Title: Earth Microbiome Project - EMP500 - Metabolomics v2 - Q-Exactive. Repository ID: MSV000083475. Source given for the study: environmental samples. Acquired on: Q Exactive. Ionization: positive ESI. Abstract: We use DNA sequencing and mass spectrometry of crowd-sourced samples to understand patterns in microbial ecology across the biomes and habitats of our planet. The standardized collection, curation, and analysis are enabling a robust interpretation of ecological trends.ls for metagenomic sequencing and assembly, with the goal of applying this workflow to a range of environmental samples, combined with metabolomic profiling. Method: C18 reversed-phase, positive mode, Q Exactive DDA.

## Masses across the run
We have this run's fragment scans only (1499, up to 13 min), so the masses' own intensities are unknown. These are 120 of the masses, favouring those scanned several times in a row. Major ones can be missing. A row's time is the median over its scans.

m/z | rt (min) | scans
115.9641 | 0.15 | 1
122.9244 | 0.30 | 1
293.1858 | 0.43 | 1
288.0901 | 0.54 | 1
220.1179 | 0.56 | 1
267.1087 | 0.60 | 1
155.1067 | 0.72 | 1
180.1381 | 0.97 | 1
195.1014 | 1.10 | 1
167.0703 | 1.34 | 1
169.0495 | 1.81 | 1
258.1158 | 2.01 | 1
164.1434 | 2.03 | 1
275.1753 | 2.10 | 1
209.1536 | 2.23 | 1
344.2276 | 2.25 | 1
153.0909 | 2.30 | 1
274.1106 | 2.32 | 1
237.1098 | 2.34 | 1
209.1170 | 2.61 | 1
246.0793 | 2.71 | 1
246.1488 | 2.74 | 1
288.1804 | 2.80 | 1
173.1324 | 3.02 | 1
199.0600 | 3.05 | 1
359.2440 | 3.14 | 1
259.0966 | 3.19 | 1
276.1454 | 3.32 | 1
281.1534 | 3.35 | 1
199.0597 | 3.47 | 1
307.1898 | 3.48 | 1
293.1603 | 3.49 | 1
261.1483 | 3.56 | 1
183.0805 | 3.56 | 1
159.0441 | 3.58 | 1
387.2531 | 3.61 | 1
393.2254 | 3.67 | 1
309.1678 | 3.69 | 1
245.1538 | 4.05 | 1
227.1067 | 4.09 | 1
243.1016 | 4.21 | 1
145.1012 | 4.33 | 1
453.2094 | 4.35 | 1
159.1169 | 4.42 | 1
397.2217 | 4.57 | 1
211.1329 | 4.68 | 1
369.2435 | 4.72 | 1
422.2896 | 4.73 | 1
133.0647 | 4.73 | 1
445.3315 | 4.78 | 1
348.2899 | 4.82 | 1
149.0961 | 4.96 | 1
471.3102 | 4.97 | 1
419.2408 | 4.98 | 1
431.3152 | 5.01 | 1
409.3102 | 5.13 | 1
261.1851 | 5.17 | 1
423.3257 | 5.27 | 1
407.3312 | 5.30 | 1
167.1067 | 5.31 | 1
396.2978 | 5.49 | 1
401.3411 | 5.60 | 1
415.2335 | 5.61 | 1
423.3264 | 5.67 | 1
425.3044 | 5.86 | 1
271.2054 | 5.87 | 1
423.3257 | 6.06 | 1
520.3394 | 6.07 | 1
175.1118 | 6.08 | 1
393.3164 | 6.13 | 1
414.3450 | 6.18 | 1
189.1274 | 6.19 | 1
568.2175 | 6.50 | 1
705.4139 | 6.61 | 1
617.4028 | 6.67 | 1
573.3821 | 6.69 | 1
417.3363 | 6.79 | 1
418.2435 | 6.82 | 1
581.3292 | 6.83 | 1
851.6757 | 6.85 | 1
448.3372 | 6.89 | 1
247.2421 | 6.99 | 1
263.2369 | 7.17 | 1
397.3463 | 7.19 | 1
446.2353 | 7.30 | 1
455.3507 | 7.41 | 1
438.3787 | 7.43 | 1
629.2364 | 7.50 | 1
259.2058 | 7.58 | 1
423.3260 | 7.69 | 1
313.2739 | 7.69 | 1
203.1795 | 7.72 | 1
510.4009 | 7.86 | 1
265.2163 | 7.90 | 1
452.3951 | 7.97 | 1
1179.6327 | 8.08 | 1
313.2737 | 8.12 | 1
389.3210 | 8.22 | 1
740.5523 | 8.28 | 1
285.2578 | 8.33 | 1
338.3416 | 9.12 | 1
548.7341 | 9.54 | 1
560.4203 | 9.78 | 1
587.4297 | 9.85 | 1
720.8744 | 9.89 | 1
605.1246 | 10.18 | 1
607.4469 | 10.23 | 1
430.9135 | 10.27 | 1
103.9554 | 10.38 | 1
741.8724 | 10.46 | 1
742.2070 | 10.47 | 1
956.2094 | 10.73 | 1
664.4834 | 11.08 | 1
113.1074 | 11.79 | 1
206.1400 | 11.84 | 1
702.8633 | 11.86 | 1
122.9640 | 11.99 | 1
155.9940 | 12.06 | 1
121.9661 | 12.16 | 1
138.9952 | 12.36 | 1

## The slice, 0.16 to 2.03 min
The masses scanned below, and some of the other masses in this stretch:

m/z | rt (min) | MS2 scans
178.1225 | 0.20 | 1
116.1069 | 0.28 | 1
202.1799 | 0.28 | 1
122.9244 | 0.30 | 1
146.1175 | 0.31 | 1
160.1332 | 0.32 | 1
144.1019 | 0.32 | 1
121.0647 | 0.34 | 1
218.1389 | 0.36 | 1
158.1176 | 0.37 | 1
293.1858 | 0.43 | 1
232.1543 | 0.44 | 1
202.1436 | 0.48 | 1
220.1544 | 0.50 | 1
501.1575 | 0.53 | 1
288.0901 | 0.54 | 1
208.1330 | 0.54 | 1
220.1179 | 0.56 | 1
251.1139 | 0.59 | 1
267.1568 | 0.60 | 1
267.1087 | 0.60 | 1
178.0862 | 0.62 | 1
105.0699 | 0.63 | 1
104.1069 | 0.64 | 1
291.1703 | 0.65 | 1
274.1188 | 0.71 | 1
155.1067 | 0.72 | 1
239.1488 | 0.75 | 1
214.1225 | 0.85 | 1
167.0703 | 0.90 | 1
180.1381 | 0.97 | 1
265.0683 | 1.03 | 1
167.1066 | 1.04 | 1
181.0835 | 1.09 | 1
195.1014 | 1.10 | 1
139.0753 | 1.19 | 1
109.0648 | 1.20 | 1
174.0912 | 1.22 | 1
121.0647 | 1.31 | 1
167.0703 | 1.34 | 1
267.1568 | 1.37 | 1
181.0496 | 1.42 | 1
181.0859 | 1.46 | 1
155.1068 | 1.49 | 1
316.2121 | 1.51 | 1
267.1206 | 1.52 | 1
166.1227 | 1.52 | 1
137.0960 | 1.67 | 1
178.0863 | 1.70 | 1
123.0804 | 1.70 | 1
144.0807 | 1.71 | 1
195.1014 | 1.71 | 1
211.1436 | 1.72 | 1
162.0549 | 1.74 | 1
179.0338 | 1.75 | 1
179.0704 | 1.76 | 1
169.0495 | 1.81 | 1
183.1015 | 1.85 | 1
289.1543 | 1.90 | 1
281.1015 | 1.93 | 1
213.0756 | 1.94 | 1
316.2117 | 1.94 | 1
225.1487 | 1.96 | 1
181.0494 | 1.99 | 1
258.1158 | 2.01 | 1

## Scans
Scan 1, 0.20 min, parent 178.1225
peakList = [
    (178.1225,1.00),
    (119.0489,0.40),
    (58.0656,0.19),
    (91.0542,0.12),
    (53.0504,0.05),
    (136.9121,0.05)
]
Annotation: Composition C11H16NO+; not identified further. Estimated probability 1.00.
Peaks:
  58.0656 C3H8N+ (loss of C8H8O)
  91.0542 C7H7+ (loss of C4H9NO)
  119.0489 C8H7O+ (loss of C3H9N)
  178.1225 C11H16NO+ precursor
Ranked candidates for C11H16NO [M]+:
  (3-formylphenyl)methyl-trimethylazanium, C[N+](C)(C)Cc1cccc(C=O)c1 0.34
  (2-formylphenyl)methyl-trimethylazanium, C[N+](C)(C)Cc1ccccc1C=O 0.27
  trimethyl(phenacyl)azanium, C[N+](C)(C)CC(=O)c1ccccc1 0.16
  (4-formylphenyl)methyl-trimethylazanium, C[N+](C)(C)Cc1ccc(C=O)cc1 0.04
  not listed 0.19

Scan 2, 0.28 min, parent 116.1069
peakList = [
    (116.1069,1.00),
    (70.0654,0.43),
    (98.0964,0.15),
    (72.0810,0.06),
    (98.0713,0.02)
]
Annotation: Composition C6H14NO+; not identified further. Estimated probability 1.00.
Peaks:
  70.0654 C4H8N+ (loss of C2H6O)
  72.0810 C4H10N+ (loss of C2H4O)
  98.0964 C6H12N+ (loss of H2O)
  116.1069 C6H14NO+ precursor

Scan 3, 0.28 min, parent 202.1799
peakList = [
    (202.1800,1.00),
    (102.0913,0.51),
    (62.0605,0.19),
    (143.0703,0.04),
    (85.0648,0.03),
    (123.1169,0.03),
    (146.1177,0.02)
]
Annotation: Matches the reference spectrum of 4-Hydroxy-1-(2-hydroxyethyl)-2,2,6,6-tetramethylpiperidine. Formula C11H23NO2, ion [M+H]+, structure CC1(C)CC(O)CC(C)(C)N1CCO.
Peaks:
  62.0605 C2H8NO+ (loss of C9H16O)
  85.0648 C5H9O+ (loss of C6H15NO)
  102.0913 C5H12NO+ (loss of C6H12O)
  123.1169 C9H15+
  146.1177 C7H16NO2+ (loss of C4H8)
  202.1800 C11H24NO2+ precursor

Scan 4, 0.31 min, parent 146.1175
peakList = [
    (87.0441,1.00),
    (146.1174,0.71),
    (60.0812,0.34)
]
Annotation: Composition C7H16NO2+; not identified further. Estimated probability 1.00.
Peaks:
  60.0812 C3H10N+ (loss of C4H6O2)
  87.0441 C4H7O2+ (loss of C3H9N)
  146.1174 C7H16NO2+ precursor
Ranked candidates for C7H16NO2 [M]+:
  Deoxycarnitine, C[N+](C)(C)CCCC(=O)O 0.45
  Acetylcholine, CC(=O)OCC[N+](C)(C)C 0.16
  not listed 0.39

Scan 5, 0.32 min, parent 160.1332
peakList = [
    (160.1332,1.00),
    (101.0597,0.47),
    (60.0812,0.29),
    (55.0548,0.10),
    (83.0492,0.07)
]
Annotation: Composition C8H18NO2+; not identified further. Estimated probability 1.00.
Peaks:
  55.0548 C4H7+ (loss of C4H11NO2)
  60.0812 C3H10N+ (loss of C5H8O2)
  83.0492 C5H7O+
  101.0597 C5H9O2+ (loss of C3H9N)
  160.1332 C8H18NO2+ precursor

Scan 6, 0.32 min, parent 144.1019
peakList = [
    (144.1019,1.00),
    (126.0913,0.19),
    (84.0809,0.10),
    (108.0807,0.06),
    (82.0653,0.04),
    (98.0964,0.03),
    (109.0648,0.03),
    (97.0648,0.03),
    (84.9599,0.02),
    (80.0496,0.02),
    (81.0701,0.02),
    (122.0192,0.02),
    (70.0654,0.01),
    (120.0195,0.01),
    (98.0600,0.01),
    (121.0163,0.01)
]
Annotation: Composition C7H14NO2+; not identified further. Estimated probability 1.00.
Peaks:
  70.0654 C4H8N+ (loss of C3H6O2)
  80.0496 C5H6N+
  81.0701 C6H9+ (loss of CH5NO2)
  82.0653 C5H8N+ (loss of C2H6O2)
  84.0809 C5H10N+ (loss of C2H4O2)
  97.0648 C6H9O+ (loss of CH5NO)
  98.0600 C5H8NO+ (loss of C2H6O)
  98.0964 C6H12N+ (loss of CH2O2)
  108.0807 C7H10N+ (loss of 2 H2O)
  109.0648 C7H9O+ (loss of H2O + NH3)
  126.0913 C7H12NO+ (loss of H2O)
  144.1019 C7H14NO2+ precursor

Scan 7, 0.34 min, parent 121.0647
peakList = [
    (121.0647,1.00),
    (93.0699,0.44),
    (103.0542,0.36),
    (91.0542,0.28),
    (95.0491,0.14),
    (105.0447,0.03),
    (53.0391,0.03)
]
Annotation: Composition C8H9O+; not identified further. Estimated probability 1.00.
Peaks:
  53.0391 C4H5+ (loss of C4H4O)
  91.0542 C7H7+ (loss of CH2O)
  93.0699 C7H9+ (loss of CO)
  95.0491 C6H7O+ (loss of C2H2)
  103.0542 C8H7+ (loss of H2O)
  121.0647 C8H9O+ precursor

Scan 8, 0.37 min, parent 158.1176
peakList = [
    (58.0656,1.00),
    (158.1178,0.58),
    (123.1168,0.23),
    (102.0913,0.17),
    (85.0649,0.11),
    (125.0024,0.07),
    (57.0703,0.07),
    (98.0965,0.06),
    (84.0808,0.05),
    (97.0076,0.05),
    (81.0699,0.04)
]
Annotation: Ion C8H16NO2+, likely [M+H]+ of C8H15NO2; structure open. Estimated probability 0.71.
Peaks:
  57.0703 C4H9+ (loss of C4H7NO2)
  58.0656 C3H8N+ (loss of C5H8O2)
  81.0699 C6H9+ (loss of C2H7NO2)
  84.0808 C5H10N+ (loss of C3H6O2)
  85.0649 C5H9O+ (loss of C3H7NO)
  98.0965 C6H12N+ (loss of C2H4O2)
  102.0913 C5H12NO+ (loss of C3H4O)
  158.1178 C8H16NO2+ precursor

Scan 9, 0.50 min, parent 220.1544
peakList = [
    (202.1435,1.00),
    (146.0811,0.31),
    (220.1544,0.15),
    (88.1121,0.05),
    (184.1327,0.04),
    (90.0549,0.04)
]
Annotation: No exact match. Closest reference: a known compound, CCCC(C)NC(C=O)C(O)C(O)C(O)CO ([M+H]+ 250.1649), shifted by -30.0106 (-CH2O). That gives C10H21NO4 ([M+H]+). The scaffold is a hypothesis.
Peaks:
  184.1327 C10H18NO2+ (loss of 2 H2O)
  202.1435 C10H20NO3+ (loss of H2O)
  220.1544 C10H22NO4+ precursor

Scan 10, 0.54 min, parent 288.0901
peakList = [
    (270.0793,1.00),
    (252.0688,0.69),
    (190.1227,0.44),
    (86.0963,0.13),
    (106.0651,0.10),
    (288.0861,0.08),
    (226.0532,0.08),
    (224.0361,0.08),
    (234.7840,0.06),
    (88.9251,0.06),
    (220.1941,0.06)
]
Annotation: Ion C12H18NO5S+, likely [M+H]+ of C12H17NO5S; structure open. Estimated probability 0.94.
Peaks:
  86.0963 C5H12N+
  106.0651 C7H8N+ (loss of C5H10O5S)
  190.1227 C12H16NO+ (loss of H2O4S)
  226.0532 C10H12NO3S+ (loss of C2H6O2)
  252.0688 C12H14NO3S+ (loss of 2 H2O)
  270.0793 C12H16NO4S+ (loss of H2O)
Ranked candidates for C12H17NO5S [M+H]+:
  O=C(O)CCCCCNc1ccc(S(=O)(=O)O)cc1 (in silico) 0.14
  not listed 0.86

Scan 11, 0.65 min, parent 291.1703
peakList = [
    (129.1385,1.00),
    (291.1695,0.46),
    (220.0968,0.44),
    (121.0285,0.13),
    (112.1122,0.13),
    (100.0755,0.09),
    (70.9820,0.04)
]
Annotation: Ion C16H23N2O3+, likely [M+H]+ of C16H22N2O3; structure open. Estimated probability 0.99.
Peaks:
  100.0755 C5H10NO+ (loss of C11H13NO2)
  112.1122 C7H14N+ (loss of C9H9NO3)
  121.0285 C7H5O2+ (loss of C9H18N2O)
  129.1385 C7H17N2+ (loss of C9H6O3)
  220.0968 C12H14NO3+ (loss of C4H9N)
  291.1695 C16H23N2O3+ precursor

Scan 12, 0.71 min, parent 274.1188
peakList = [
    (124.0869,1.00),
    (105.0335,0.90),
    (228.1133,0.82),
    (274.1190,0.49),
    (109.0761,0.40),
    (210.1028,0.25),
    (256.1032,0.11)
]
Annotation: Ion C14H16N3O3+, likely [M+H]+ of C14H15N3O3; structure open. Estimated probability 0.99.
Peaks:
  105.0335 C7H5O+ (loss of C7H11N3O2)
  109.0761 C6H9N2+ (loss of C8H7NO3)
  124.0869 C6H10N3+ (loss of C8H6O3)
  210.1028 C13H12N3+ (loss of CH2O2 + H2O)
  228.1133 C13H14N3O+ (loss of CH2O2)
  274.1190 C14H16N3O3+ precursor
Ranked candidates for C14H15N3O3 [M+H]+:
  Cn1cnc(CC(NC(=O)c2ccccc2)C(=O)O)c1 (in silico) 0.10
  Cn1cncc1CC(NC(=O)c1ccccc1)C(=O)O (in silico) 0.04
  not listed 0.86

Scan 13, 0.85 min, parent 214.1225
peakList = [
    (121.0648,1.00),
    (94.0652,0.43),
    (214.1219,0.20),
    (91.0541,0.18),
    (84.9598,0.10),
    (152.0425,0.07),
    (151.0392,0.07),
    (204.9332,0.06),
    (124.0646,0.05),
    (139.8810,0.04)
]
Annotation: Composition C14H16NO+; not identified further. Estimated probability 1.00.
Peaks:
  91.0541 C7H7+ (loss of C7H9NO)
  94.0652 C6H8N+ (loss of C8H8O)
  121.0648 C8H9O+ (loss of C6H7N)
  214.1219 C14H16NO+ precursor

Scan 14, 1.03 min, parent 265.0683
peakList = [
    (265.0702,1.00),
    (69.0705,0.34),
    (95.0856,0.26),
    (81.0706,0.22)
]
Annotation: Composition C11H14NaO6+; not identified further. Another ion of the same compound would help confirm this. Estimated probability 0.93.
Peaks:
  69.0705 C5H9+ (loss of C6H5NaO6)
  81.0706 C6H9+ (loss of C5H5NaO6)
  95.0856 C7H11+ (loss of C4H3NaO6)
  265.0702 C11H14NaO6+ precursor

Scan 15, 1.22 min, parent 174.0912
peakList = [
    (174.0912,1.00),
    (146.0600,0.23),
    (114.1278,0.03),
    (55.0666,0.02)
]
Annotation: Ion C11H12NO+, likely [M+H]+ of C11H11NO; structure open. Estimated probability 0.93.
Peaks:
  146.0600 C9H8NO+ (loss of C2H4)
  174.0912 C11H12NO+ precursor

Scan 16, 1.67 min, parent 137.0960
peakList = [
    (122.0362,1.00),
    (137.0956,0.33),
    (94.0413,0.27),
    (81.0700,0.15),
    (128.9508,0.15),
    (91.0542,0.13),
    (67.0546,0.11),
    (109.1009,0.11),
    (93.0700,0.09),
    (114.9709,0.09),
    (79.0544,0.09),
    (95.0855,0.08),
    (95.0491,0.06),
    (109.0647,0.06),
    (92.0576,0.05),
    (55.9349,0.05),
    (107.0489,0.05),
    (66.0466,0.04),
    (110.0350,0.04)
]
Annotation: Composition C9H13O+; not identified further.

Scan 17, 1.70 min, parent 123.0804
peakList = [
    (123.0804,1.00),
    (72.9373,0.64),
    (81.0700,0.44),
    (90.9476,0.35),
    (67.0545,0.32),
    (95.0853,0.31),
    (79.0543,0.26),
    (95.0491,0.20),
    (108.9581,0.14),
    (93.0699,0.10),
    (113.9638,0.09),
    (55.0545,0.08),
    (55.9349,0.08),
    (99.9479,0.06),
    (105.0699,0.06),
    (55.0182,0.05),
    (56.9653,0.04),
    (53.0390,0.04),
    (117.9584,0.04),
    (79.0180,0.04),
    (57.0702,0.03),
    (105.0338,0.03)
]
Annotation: Composition C8H11O+; not identified further. Estimated probability 1.00.
Peaks:
  53.0390 C4H5+ (loss of C4H6O)
  55.0182 C3H3O+ (loss of C5H8)
  55.0545 C4H7+ (loss of C4H4O)
  57.0702 C4H9+ (loss of C4H2O)
  67.0545 C5H7+ (loss of C3H4O)
  79.0180 C5H3O+ (loss of C3H8)
  79.0543 C6H7+ (loss of C2H4O)
  81.0700 C6H9+ (loss of C2H2O)
  93.0699 C7H9+ (loss of CH2O)
  95.0491 C6H7O+ (loss of C2H4)
  95.0853 C7H11+ (loss of CO)
  105.0699 C8H9+ (loss of H2O)
  123.0804 C8H11O+ precursor

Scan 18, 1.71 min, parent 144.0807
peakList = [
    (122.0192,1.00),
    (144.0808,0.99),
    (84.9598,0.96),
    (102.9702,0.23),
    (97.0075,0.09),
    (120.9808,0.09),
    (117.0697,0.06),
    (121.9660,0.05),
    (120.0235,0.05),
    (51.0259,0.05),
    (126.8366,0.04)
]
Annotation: Composition C10H10N+; not identified further. May be an in-source fragment. Much of the strong signal is not assigned to this ion.

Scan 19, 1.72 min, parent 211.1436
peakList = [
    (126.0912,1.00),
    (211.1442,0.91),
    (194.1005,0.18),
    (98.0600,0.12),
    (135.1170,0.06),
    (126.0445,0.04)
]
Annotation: Ion C11H19N2O2+, likely [M+H]+ of C11H18N2O2; structure open. This scan alone may not settle the call. Estimated probability 0.81.
Peaks:
  98.0600 C5H8NO+ (loss of C6H11NO)
  126.0912 C7H12NO+ (loss of C4H7NO)
  211.1442 C11H19N2O2+ precursor
Ranked candidates for C11H18N2O2 [M+H]+:
  1-[3-(2-oxopyrrolidin-1-yl)propyl]pyrrolidin-2-one, O=C1CCCN1CCCN1CCCC1=O 0.24
  C=CC(=O)N(C)CCCN(C)C(=O)C=C 0.04
  not listed 0.72

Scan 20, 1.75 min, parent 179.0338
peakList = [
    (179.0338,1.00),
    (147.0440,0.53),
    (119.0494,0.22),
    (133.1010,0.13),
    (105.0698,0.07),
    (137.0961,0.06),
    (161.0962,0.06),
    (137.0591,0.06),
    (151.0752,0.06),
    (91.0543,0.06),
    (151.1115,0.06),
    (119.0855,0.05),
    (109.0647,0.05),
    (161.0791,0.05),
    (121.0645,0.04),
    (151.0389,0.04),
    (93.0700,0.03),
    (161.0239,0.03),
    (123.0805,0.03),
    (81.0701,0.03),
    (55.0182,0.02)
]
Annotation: Ion C9H7O4+, likely [M+H]+ of C9H6O4; structure open.

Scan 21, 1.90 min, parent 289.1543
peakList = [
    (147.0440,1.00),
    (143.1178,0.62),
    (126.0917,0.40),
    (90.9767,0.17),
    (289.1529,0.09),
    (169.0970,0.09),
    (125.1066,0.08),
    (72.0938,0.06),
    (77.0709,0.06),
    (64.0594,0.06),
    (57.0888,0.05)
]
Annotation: Ion C16H21N2O3+, likely [M+H]+ of C16H20N2O3; structure open. Estimated probability 0.71.
Peaks:
  77.0709 C2H9N2O+
  125.1066 C7H13N2+ (loss of C9H8O3)
  126.0917 C7H12NO+ (loss of C9H9NO2)
  143.1178 C7H15N2O+ (loss of C9H6O2)
  147.0440 C9H7O2+ (loss of C7H14N2O)
  169.0970 C8H13N2O2+ (loss of C8H8O)
  289.1529 C16H21N2O3+ precursor

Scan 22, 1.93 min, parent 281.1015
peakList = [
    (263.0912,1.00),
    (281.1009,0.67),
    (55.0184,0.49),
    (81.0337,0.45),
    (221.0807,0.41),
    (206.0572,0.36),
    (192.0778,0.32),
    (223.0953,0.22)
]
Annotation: Composition C14H17O6+; not identified further. This scan alone may not settle the call. Estimated probability 0.94.
Peaks:
  55.0184 C3H3O+
  81.0337 C5H5O+
  192.0778 C11H12O3+•
  206.0572 C11H10O4+•
  221.0807 C12H13O4+ (loss of C2H4O2)
  263.0912 C14H15O5+ (loss of H2O)
  281.1009 C14H17O6+ precursor

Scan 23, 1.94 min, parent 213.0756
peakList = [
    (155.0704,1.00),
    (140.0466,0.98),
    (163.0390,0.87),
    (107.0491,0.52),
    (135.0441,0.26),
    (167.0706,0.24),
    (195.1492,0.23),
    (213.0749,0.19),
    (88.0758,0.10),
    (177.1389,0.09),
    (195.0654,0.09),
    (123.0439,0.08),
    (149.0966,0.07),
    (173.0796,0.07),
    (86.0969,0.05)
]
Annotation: [M+H]+ of C10H12O5, probably Danielone, COc1cc(C(=O)CO)cc(OC)c1O. Estimated probability 0.75.
Peaks:
  107.0491 C7H7O+ (loss of C3H6O4)
  123.0439 C7H7O2+ (loss of C3H6O3)
  135.0441 C8H7O2+ methylenedioxybenzyl or methoxybenzoyl
  140.0466 C7H8O3+•
  155.0704 C8H11O3+ (piece *c1cc(OC)c(O)c(OC)c1)
  163.0390 C9H7O3+
  167.0706 C9H11O3+ (loss of CH2O2)
  195.0654 C10H11O4+ (loss of H2O)
  213.0749 C10H13O5+ precursor
Ranked candidates for C10H12O5 [M+H]+:
  Danielone, COc1cc(C(=O)CO)cc(OC)c1O 0.75
  not listed 0.25

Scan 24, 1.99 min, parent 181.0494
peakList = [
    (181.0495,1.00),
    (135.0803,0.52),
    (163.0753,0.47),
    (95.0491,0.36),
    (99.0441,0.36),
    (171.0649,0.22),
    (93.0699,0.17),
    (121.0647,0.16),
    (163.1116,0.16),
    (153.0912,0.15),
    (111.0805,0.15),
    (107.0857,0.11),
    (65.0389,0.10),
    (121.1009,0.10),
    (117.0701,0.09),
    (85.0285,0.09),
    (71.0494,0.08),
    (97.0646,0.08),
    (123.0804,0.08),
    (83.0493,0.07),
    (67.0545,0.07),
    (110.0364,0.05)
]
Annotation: Composition C9H9O4+; not identified further.

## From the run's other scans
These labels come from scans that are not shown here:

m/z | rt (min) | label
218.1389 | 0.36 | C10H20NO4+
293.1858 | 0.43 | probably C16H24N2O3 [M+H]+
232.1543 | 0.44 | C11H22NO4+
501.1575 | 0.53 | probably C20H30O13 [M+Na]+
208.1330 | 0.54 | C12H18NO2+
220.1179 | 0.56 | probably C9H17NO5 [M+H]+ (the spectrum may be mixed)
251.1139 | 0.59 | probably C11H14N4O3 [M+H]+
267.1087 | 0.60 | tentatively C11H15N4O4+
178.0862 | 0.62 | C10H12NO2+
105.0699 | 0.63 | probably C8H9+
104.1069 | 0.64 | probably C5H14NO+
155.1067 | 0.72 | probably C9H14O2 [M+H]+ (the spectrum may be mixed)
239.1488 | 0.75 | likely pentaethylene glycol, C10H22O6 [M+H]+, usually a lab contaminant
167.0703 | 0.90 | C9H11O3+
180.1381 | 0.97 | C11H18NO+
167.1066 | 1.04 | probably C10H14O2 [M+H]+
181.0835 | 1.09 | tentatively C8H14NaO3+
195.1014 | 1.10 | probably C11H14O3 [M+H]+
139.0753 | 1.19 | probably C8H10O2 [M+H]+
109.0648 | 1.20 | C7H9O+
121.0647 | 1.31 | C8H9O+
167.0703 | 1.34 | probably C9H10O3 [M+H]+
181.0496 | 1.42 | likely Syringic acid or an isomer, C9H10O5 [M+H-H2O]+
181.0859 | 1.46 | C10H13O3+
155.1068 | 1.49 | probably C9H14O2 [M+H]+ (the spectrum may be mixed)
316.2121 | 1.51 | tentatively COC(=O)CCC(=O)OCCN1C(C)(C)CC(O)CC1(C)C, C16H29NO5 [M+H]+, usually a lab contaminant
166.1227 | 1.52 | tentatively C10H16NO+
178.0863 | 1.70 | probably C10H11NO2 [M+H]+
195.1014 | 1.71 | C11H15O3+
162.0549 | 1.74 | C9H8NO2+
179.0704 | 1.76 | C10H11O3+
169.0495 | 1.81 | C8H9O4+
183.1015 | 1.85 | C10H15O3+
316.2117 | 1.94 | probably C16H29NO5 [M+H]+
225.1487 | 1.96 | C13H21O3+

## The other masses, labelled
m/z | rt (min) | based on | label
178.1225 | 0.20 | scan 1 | C11H16NO+
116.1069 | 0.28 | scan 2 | C6H14NO+
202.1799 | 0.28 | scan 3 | putatively 4-Hydroxy-1-(2-hydroxyethyl)-2,2,6,6-tetramethylpiperidine, C11H23NO2 [M+H]+, usually a lab contaminant
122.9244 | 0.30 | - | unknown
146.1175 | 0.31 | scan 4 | C7H16NO2+
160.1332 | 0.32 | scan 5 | C8H18NO2+
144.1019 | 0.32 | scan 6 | C7H14NO2+
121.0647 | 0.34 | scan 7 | C8H9O+
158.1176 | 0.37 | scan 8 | probably C8H15NO2 [M+H]+
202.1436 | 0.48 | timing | probably [M+H-H2O]+ of the molecule that gives 220.1544 (C10H21NO4)
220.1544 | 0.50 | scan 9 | probably C10H21NO4 [M+H]+
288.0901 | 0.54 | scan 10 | probably C12H17NO5S [M+H]+
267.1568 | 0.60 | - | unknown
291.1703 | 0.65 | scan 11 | probably C16H22N2O3 [M+H]+
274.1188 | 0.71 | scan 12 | probably C14H15N3O3 [M+H]+
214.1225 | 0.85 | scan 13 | C14H16NO+
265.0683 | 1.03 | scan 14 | probably C11H14NaO6+
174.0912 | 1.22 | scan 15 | probably C11H11NO [M+H]+
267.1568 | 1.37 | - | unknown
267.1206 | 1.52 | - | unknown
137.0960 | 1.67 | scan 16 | probably C9H13O+
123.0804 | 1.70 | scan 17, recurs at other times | C8H11O+ (perhaps background, or a peak's tail)
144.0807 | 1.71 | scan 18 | probably C10H10N+ (the spectrum may be mixed)
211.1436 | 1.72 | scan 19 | probably C11H18N2O2 [M+H]+
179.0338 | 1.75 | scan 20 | probably C9H6O4 [M+H]+
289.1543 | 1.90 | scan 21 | probably C16H20N2O3 [M+H]+
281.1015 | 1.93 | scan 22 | probably C14H17O6+
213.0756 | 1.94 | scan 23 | likely Danielone, C10H12O5 [M+H]+
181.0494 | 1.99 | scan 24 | probably C9H9O4+
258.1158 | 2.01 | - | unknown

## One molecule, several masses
- At 0.50 min, 2 masses probably come from one molecule, C10H21NO4: 220.1544 [M+H]+ and 202.1436 [M+H-H2O]+.